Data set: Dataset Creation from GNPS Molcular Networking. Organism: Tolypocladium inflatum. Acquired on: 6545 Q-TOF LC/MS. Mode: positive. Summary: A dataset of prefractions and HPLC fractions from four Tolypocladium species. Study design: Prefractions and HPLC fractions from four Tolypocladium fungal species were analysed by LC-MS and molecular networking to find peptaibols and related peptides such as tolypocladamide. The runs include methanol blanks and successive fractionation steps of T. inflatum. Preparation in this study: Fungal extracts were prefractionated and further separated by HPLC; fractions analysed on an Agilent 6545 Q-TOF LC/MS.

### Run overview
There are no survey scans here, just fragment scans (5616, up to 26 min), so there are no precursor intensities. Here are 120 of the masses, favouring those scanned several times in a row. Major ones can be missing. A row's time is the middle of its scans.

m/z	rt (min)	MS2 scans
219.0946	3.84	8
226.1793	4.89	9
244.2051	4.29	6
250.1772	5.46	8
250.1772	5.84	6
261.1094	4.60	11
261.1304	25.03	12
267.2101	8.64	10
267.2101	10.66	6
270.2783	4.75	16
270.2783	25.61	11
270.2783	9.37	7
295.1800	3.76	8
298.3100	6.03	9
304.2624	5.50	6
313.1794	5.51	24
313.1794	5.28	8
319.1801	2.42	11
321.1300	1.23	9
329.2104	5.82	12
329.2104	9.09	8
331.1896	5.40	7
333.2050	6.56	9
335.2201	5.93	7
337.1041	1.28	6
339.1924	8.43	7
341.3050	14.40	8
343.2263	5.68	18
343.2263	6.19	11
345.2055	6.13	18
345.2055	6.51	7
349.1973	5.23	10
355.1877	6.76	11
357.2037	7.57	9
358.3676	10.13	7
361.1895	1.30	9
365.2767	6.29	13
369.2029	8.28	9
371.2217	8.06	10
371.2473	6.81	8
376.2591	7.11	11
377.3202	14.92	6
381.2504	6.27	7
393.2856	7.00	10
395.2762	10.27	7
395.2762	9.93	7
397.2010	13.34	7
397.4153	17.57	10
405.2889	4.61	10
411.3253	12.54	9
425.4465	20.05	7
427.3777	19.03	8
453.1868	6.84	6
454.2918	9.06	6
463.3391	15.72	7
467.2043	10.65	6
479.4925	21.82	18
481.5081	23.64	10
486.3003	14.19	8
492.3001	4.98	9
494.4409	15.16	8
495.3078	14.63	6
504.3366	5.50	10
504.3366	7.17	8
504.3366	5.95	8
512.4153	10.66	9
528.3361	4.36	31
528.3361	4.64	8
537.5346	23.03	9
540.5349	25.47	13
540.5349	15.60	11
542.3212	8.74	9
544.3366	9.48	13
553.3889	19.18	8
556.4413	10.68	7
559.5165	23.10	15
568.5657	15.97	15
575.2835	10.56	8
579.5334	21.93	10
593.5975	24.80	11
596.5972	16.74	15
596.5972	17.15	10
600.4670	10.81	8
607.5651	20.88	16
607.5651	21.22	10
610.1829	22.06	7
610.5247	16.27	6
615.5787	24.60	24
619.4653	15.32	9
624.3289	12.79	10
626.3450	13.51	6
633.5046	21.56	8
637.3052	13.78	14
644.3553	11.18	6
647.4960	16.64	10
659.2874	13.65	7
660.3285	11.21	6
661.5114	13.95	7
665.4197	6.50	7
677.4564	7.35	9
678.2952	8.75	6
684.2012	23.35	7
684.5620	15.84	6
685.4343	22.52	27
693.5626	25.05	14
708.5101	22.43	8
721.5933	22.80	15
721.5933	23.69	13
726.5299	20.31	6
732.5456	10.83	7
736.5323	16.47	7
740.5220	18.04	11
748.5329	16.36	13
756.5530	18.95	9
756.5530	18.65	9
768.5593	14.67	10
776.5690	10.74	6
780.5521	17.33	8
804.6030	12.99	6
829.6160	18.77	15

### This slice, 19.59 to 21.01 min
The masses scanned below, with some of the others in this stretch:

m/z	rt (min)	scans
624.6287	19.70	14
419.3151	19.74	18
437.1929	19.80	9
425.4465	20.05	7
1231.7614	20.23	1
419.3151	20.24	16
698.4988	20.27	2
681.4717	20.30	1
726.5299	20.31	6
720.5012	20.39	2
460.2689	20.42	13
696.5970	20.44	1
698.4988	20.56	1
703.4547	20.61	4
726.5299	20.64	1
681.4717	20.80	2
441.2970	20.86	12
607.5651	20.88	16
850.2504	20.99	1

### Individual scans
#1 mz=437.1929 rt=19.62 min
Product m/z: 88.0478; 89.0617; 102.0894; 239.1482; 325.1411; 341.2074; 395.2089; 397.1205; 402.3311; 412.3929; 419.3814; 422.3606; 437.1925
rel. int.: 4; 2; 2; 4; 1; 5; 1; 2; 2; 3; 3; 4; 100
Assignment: Best ion formula, uncertain: C24H30NaO6+. A better scan would help confirm this.

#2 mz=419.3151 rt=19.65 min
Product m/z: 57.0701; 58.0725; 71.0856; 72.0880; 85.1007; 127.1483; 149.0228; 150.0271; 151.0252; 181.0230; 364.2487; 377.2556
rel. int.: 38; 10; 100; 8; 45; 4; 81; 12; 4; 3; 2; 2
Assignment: Formula C26H42O4 ([M+H]+), rings plus double bonds: 6. No structure assigned.
Peak assignments:
m/z 57.0701 C4H9+
m/z 71.0856 C5H11+
m/z 85.1007 C6H13+
m/z 127.1483 C9H19+
m/z 149.0228 C8H5O3+

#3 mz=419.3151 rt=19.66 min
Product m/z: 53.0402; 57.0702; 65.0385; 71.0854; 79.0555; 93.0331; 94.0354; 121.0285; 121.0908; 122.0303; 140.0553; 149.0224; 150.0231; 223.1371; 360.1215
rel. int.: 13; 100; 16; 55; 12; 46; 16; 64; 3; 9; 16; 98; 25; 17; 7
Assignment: Putatively Diisononyl phthalate (C26H42O4, [M+H]+): CC(C)CCCCCCOC(=O)c1ccccc1C(=O)OCCCCCCC(C)C Regioisomers cannot be ruled out by MS2. Belongs to Benzene and substituted derivatives.
Peak assignments:
m/z 57.0702 C4H9+
m/z 65.0385 C5H5+
m/z 71.0854 C5H11+
m/z 93.0331 C6H5O+
m/z 121.0285 C7H5O2+
m/z 149.0224 C8H5O3+

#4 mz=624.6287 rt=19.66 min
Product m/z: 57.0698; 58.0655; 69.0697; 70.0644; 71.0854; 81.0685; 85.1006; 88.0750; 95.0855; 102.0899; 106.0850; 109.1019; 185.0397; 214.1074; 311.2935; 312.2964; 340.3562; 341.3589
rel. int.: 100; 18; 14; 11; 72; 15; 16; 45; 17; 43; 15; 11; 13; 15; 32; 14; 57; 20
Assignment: The ion is C40H82NO3+. (p = 0.99). Likely class: Fatty Acyls.
Structure candidates for C40H81NO3 [M+H]+, most likely first:
2-[2-hydroxyethyl(octadecyl)amino]ethyl octadecanoate, CCCCCCCCCCCCCCCCCCN(CCO)CCOC(=O)CCCCCCCCCCCCCCCCC 0.48
other 0.52
Peak assignments:
m/z 57.0698 C4H9+
m/z 58.0655 C3H8N+
m/z 69.0697 C5H9+
m/z 70.0644 C4H8N+
m/z 71.0854 C5H11+
m/z 85.1006 C6H13+
m/z 88.0750 C4H10NO+
m/z 95.0855 C7H11+
m/z 109.1019 C8H13+
m/z 311.2935 C20H39O2+
m/z 340.3562 C22H46NO+

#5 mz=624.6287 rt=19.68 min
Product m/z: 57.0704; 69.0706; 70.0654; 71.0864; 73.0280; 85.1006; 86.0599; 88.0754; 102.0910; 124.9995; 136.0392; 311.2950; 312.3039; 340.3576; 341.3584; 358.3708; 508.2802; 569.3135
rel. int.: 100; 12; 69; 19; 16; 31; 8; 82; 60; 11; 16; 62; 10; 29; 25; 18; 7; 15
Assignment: The ion is C40H82NO3+. (p = 0.99). Likely class: Fatty Acyls.
Structure candidates for C40H81NO3 [M+H]+, most likely first:
2-[2-hydroxyethyl(octadecyl)amino]ethyl octadecanoate, CCCCCCCCCCCCCCCCCCN(CCO)CCOC(=O)CCCCCCCCCCCCCCCCC 0.48
other 0.52
Peak assignments:
m/z 57.0704 C4H9+
m/z 69.0706 C5H9+
m/z 70.0654 C4H8N+
m/z 73.0280 C3H5O2+
m/z 85.1006 C6H13+
m/z 86.0599 C4H8NO+
m/z 88.0754 C4H10NO+
m/z 102.0910 C5H12NO+
m/z 311.2950 C20H39O2+
m/z 340.3576 C22H46NO+

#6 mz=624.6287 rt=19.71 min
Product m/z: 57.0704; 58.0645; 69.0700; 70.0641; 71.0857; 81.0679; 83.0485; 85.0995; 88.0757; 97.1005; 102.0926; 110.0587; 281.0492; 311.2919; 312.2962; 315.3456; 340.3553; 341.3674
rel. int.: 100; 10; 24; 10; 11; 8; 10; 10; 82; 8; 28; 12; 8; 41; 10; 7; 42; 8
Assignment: The ion is C40H82NO3+. (p = 0.99). Likely class: Fatty Acyls.
Structure candidates for C40H81NO3 [M+H]+, most likely first:
2-[2-hydroxyethyl(octadecyl)amino]ethyl octadecanoate, CCCCCCCCCCCCCCCCCCN(CCO)CCOC(=O)CCCCCCCCCCCCCCCCC 0.48
other 0.52
Peak assignments:
m/z 57.0704 C4H9+
m/z 58.0645 C3H8N+
m/z 69.0700 C5H9+
m/z 70.0641 C4H8N+
m/z 71.0857 C5H11+
m/z 83.0485 C5H7O+
m/z 88.0757 C4H10NO+
m/z 97.1005 C7H13+

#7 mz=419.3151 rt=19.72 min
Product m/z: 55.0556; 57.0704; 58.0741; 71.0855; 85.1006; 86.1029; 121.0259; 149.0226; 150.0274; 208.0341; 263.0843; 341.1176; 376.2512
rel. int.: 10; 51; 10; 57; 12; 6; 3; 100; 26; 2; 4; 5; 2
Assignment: Putatively Diisononyl phthalate (C26H42O4, [M+H]+): CC(C)CCCCCCOC(=O)c1ccccc1C(=O)OCCCCCCC(C)C No standard was run, so an isomer is possible. Class: Benzene and substituted derivatives.
Peak assignments:
m/z 57.0704 C4H9+
m/z 71.0855 C5H11+
m/z 85.1006 C6H13+
m/z 149.0226 C8H5O3+

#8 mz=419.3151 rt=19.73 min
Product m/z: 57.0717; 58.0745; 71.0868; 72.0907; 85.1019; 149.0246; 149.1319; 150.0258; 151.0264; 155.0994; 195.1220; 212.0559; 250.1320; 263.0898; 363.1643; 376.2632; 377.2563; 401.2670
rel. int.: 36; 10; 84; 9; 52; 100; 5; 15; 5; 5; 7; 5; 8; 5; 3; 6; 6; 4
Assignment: The ion is C26H43O4+. A better scan would help confirm this.

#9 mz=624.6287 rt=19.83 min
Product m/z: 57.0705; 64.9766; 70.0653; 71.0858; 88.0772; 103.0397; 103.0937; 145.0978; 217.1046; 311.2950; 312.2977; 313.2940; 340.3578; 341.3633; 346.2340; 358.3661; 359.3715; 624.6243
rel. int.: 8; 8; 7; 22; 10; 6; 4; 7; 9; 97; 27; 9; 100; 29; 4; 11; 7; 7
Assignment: [M+H]+ of C40H81NO3; a weak lead is 2-[2-hydroxyethyl(octadecyl)amino]ethyl octadecanoate, CCCCCCCCCCCCCCCCCCN(CCO)CCOC(=O)CCCCCCCCCCCCCCCCC or something close to it. (p = 0.69). Likely class: Fatty Acyls.
Peak assignments:
m/z 57.0705 C4H9+
m/z 70.0653 C4H8N+
m/z 71.0858 C5H11+
m/z 103.0397 C4H7O3+
m/z 311.2950 C20H39O2+
m/z 340.3578 C22H46NO+
m/z 624.6243 C40H82NO3+ precursor

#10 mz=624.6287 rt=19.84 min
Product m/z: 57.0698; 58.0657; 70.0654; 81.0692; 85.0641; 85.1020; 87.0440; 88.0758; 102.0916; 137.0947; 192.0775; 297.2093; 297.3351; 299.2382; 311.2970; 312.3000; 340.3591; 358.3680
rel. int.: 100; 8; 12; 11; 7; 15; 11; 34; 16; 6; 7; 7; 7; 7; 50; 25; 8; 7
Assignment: The ion is C40H82NO3+. (p = 0.99). Likely class: Fatty Acyls.
Structure candidates for C40H81NO3 [M+H]+, most likely first:
2-[2-hydroxyethyl(octadecyl)amino]ethyl octadecanoate, CCCCCCCCCCCCCCCCCCN(CCO)CCOC(=O)CCCCCCCCCCCCCCCCC 0.48
other 0.52
Peak assignments:
m/z 57.0698 C4H9+
m/z 58.0657 C3H8N+
m/z 70.0654 C4H8N+
m/z 81.0692 C6H9+
m/z 85.0641 C5H9O+
m/z 85.1020 C6H13+
m/z 87.0440 C4H7O2+
m/z 88.0758 C4H10NO+
m/z 102.0916 C5H12NO+
m/z 358.3680 C22H48NO2+

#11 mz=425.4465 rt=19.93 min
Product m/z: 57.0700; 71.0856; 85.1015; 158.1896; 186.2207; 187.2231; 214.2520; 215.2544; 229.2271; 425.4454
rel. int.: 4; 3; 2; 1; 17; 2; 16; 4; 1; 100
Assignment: Likely 1-dodecyl-3-tetradecylurea, CCCCCCCCCCCCCCNC(=O)NCCCCCCCCCCCC or a close isomer (C27H56N2O, [M+H]+). (p = 0.74). Likely class: Organic carbonic acids and derivatives.
Peak assignments:
m/z 57.0700 C4H9+
m/z 71.0856 C5H11+
m/z 85.1015 C6H13+
m/z 158.1896 C10H24N+
m/z 186.2207 C12H28N+
m/z 214.2520 C14H32N+
m/z 425.4454 C27H57N2O+ precursor

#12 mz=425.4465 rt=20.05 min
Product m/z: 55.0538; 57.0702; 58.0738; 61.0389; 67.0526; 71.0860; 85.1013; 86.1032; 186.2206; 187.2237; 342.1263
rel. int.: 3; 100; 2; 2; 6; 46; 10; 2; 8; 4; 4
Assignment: Ion C27H57N2O+, likely [M+H]+ of C27H56N2O; structure open. (p = 0.97).
Structure candidates for C27H56N2O [M+H]+, most likely first:
1-dodecyl-3-tetradecylurea, CCCCCCCCCCCCCCNC(=O)NCCCCCCCCCCCC 0.58
other 0.42
Peak assignments:
m/z 57.0702 C4H9+
m/z 71.0860 C5H11+
m/z 85.1013 C6H13+
m/z 186.2206 C12H28N+

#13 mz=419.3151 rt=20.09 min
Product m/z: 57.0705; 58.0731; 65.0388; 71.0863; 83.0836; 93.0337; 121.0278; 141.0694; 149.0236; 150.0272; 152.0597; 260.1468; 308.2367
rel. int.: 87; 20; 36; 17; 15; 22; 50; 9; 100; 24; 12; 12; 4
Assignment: Diisononyl phthalate, C26H42O4, [M+H]+, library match (level 2). SMILES CC(C)CCCCCCOC(=O)c1ccccc1C(=O)OCCCCCCC(C)C Regioisomers cannot be ruled out by MS2. (Benzenoids > Benzene and substituted derivatives).
Peak assignments:
m/z 57.0705 C4H9+
m/z 65.0388 C5H5+
m/z 71.0863 C5H11+
m/z 93.0337 C6H5O+
m/z 121.0278 C7H5O2+
m/z 149.0236 C8H5O3+

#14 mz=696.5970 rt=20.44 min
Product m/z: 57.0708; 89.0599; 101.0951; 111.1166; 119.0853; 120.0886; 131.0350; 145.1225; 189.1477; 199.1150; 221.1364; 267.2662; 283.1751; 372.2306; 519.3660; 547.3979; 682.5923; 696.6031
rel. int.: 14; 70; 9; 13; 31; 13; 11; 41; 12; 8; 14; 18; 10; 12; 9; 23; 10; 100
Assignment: Small ions: 145.1225 C8H17O2+, 119.0853 C9H11+, 111.1166 C8H15+, 89.0599 C4H9O2+. Possible markers: 89.0599 (polyethylene glycol unit).

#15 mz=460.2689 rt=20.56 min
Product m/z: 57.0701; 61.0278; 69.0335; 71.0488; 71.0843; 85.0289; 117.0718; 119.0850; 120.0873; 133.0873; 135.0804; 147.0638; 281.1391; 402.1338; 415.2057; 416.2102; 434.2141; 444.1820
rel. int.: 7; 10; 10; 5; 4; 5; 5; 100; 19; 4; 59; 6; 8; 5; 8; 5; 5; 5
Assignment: Small ions: 135.0804 C9H11O+, 119.0850 C9H11+, 71.0488 C4H7O+, 69.0335 C4H5O+, 57.0701 C4H9+. Ranked ion formulas (unconfirmed): C26H38NO6+, score 0.36.

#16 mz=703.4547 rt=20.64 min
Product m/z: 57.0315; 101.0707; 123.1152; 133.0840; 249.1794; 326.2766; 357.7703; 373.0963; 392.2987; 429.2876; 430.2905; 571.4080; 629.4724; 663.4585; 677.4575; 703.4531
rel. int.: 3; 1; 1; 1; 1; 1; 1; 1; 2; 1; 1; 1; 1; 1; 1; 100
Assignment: Best ion formula, uncertain: C42H64NaO7+. This ion alone may not settle the call.

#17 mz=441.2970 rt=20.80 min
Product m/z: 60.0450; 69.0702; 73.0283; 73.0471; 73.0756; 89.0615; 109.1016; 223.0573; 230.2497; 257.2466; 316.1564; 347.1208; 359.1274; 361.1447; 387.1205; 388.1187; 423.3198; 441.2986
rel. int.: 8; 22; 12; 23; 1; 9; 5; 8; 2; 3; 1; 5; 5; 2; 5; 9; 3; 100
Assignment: Best ion formula, uncertain: C26H42NaO4+. A better scan would help confirm this.

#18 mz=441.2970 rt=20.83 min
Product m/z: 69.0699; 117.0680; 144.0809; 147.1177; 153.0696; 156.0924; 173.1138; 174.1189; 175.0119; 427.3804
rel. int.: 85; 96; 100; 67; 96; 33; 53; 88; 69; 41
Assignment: Best ion formula, uncertain: C26H42NaO4+. A better scan would help confirm this.

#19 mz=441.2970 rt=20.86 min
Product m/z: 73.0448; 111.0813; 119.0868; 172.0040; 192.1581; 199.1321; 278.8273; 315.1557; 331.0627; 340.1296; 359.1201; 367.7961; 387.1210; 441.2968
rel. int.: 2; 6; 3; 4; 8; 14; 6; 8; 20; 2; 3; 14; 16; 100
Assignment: Best ion formula, uncertain: C26H42NaO4+. A better scan would help confirm this.

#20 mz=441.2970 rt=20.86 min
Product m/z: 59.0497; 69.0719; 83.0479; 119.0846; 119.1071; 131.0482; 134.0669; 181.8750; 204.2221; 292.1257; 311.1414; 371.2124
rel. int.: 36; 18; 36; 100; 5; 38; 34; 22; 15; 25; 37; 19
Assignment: Best ion formula, uncertain: C26H42NaO4+. A better scan would help confirm this.

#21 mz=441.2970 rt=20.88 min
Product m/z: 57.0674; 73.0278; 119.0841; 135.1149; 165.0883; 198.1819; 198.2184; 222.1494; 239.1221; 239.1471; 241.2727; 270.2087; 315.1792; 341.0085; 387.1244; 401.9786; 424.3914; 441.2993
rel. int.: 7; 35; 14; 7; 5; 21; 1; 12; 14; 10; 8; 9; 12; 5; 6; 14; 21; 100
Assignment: Best ion formula, uncertain: C26H42NaO4+. A better scan would help confirm this.

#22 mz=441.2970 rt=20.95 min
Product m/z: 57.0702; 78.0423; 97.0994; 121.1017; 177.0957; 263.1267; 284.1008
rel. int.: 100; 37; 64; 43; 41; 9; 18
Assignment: Best ion formula, uncertain: C26H42NaO4+. A better scan would help confirm this.

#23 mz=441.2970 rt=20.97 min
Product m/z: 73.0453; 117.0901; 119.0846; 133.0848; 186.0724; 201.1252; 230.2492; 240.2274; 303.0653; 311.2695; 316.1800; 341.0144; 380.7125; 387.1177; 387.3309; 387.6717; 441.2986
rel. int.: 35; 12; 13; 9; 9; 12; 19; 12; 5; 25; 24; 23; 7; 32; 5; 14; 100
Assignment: Best ion formula, uncertain: C26H42NaO4+. A better scan would help confirm this.

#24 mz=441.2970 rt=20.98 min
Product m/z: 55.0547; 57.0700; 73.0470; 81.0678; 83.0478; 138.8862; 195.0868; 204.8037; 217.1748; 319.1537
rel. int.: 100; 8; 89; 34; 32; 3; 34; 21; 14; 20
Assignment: The ion is C26H42NaO4+. This ion alone may not settle the call. Some main peaks are unassigned, so the spectrum may be mixed.

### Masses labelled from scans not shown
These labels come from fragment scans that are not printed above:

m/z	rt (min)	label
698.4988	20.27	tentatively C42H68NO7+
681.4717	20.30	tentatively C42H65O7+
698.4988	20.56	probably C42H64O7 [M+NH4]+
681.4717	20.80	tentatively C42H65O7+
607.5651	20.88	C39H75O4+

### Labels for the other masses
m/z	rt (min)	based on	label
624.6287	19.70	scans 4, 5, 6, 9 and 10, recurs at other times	tentatively 2-[2-hydroxyethyl(octadecyl)amino]ethyl octadecanoate or an isomer, C40H81NO3 [M+H]+, usually a lab contaminant (perhaps background, or a peak's tail)
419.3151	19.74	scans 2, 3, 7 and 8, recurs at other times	putatively Diisononyl phthalate or an isomer, C26H42O4 [M+H]+, usually a lab contaminant (perhaps background, or a peak's tail)
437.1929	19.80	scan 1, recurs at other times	tentatively C24H30NaO6+ (perhaps background, or a peak's tail)
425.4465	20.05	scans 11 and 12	likely 1-dodecyl-3-tetradecylurea or an isomer, C27H56N2O [M+H]+, usually a lab contaminant
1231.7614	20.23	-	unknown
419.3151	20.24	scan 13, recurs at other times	putatively Diisononyl phthalate or an isomer, C26H42O4 [M+H]+, usually a lab contaminant (perhaps background, or a peak's tail)
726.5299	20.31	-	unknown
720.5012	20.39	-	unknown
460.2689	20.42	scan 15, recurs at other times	unknown (perhaps background, or a peak's tail)
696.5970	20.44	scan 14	unknown
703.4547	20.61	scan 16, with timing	probably [M+Na]+ of the molecule that gives 698.4988 (C42H64O7)
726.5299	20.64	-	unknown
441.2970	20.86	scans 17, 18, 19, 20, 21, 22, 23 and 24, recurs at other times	tentatively C26H42NaO4+ (perhaps background, or a peak's tail)
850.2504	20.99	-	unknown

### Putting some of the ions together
- At 20.56 min, 2 masses probably come from one molecule, C42H64O7: 698.4988 [M+NH4]+ and 703.4547 [M+Na]+.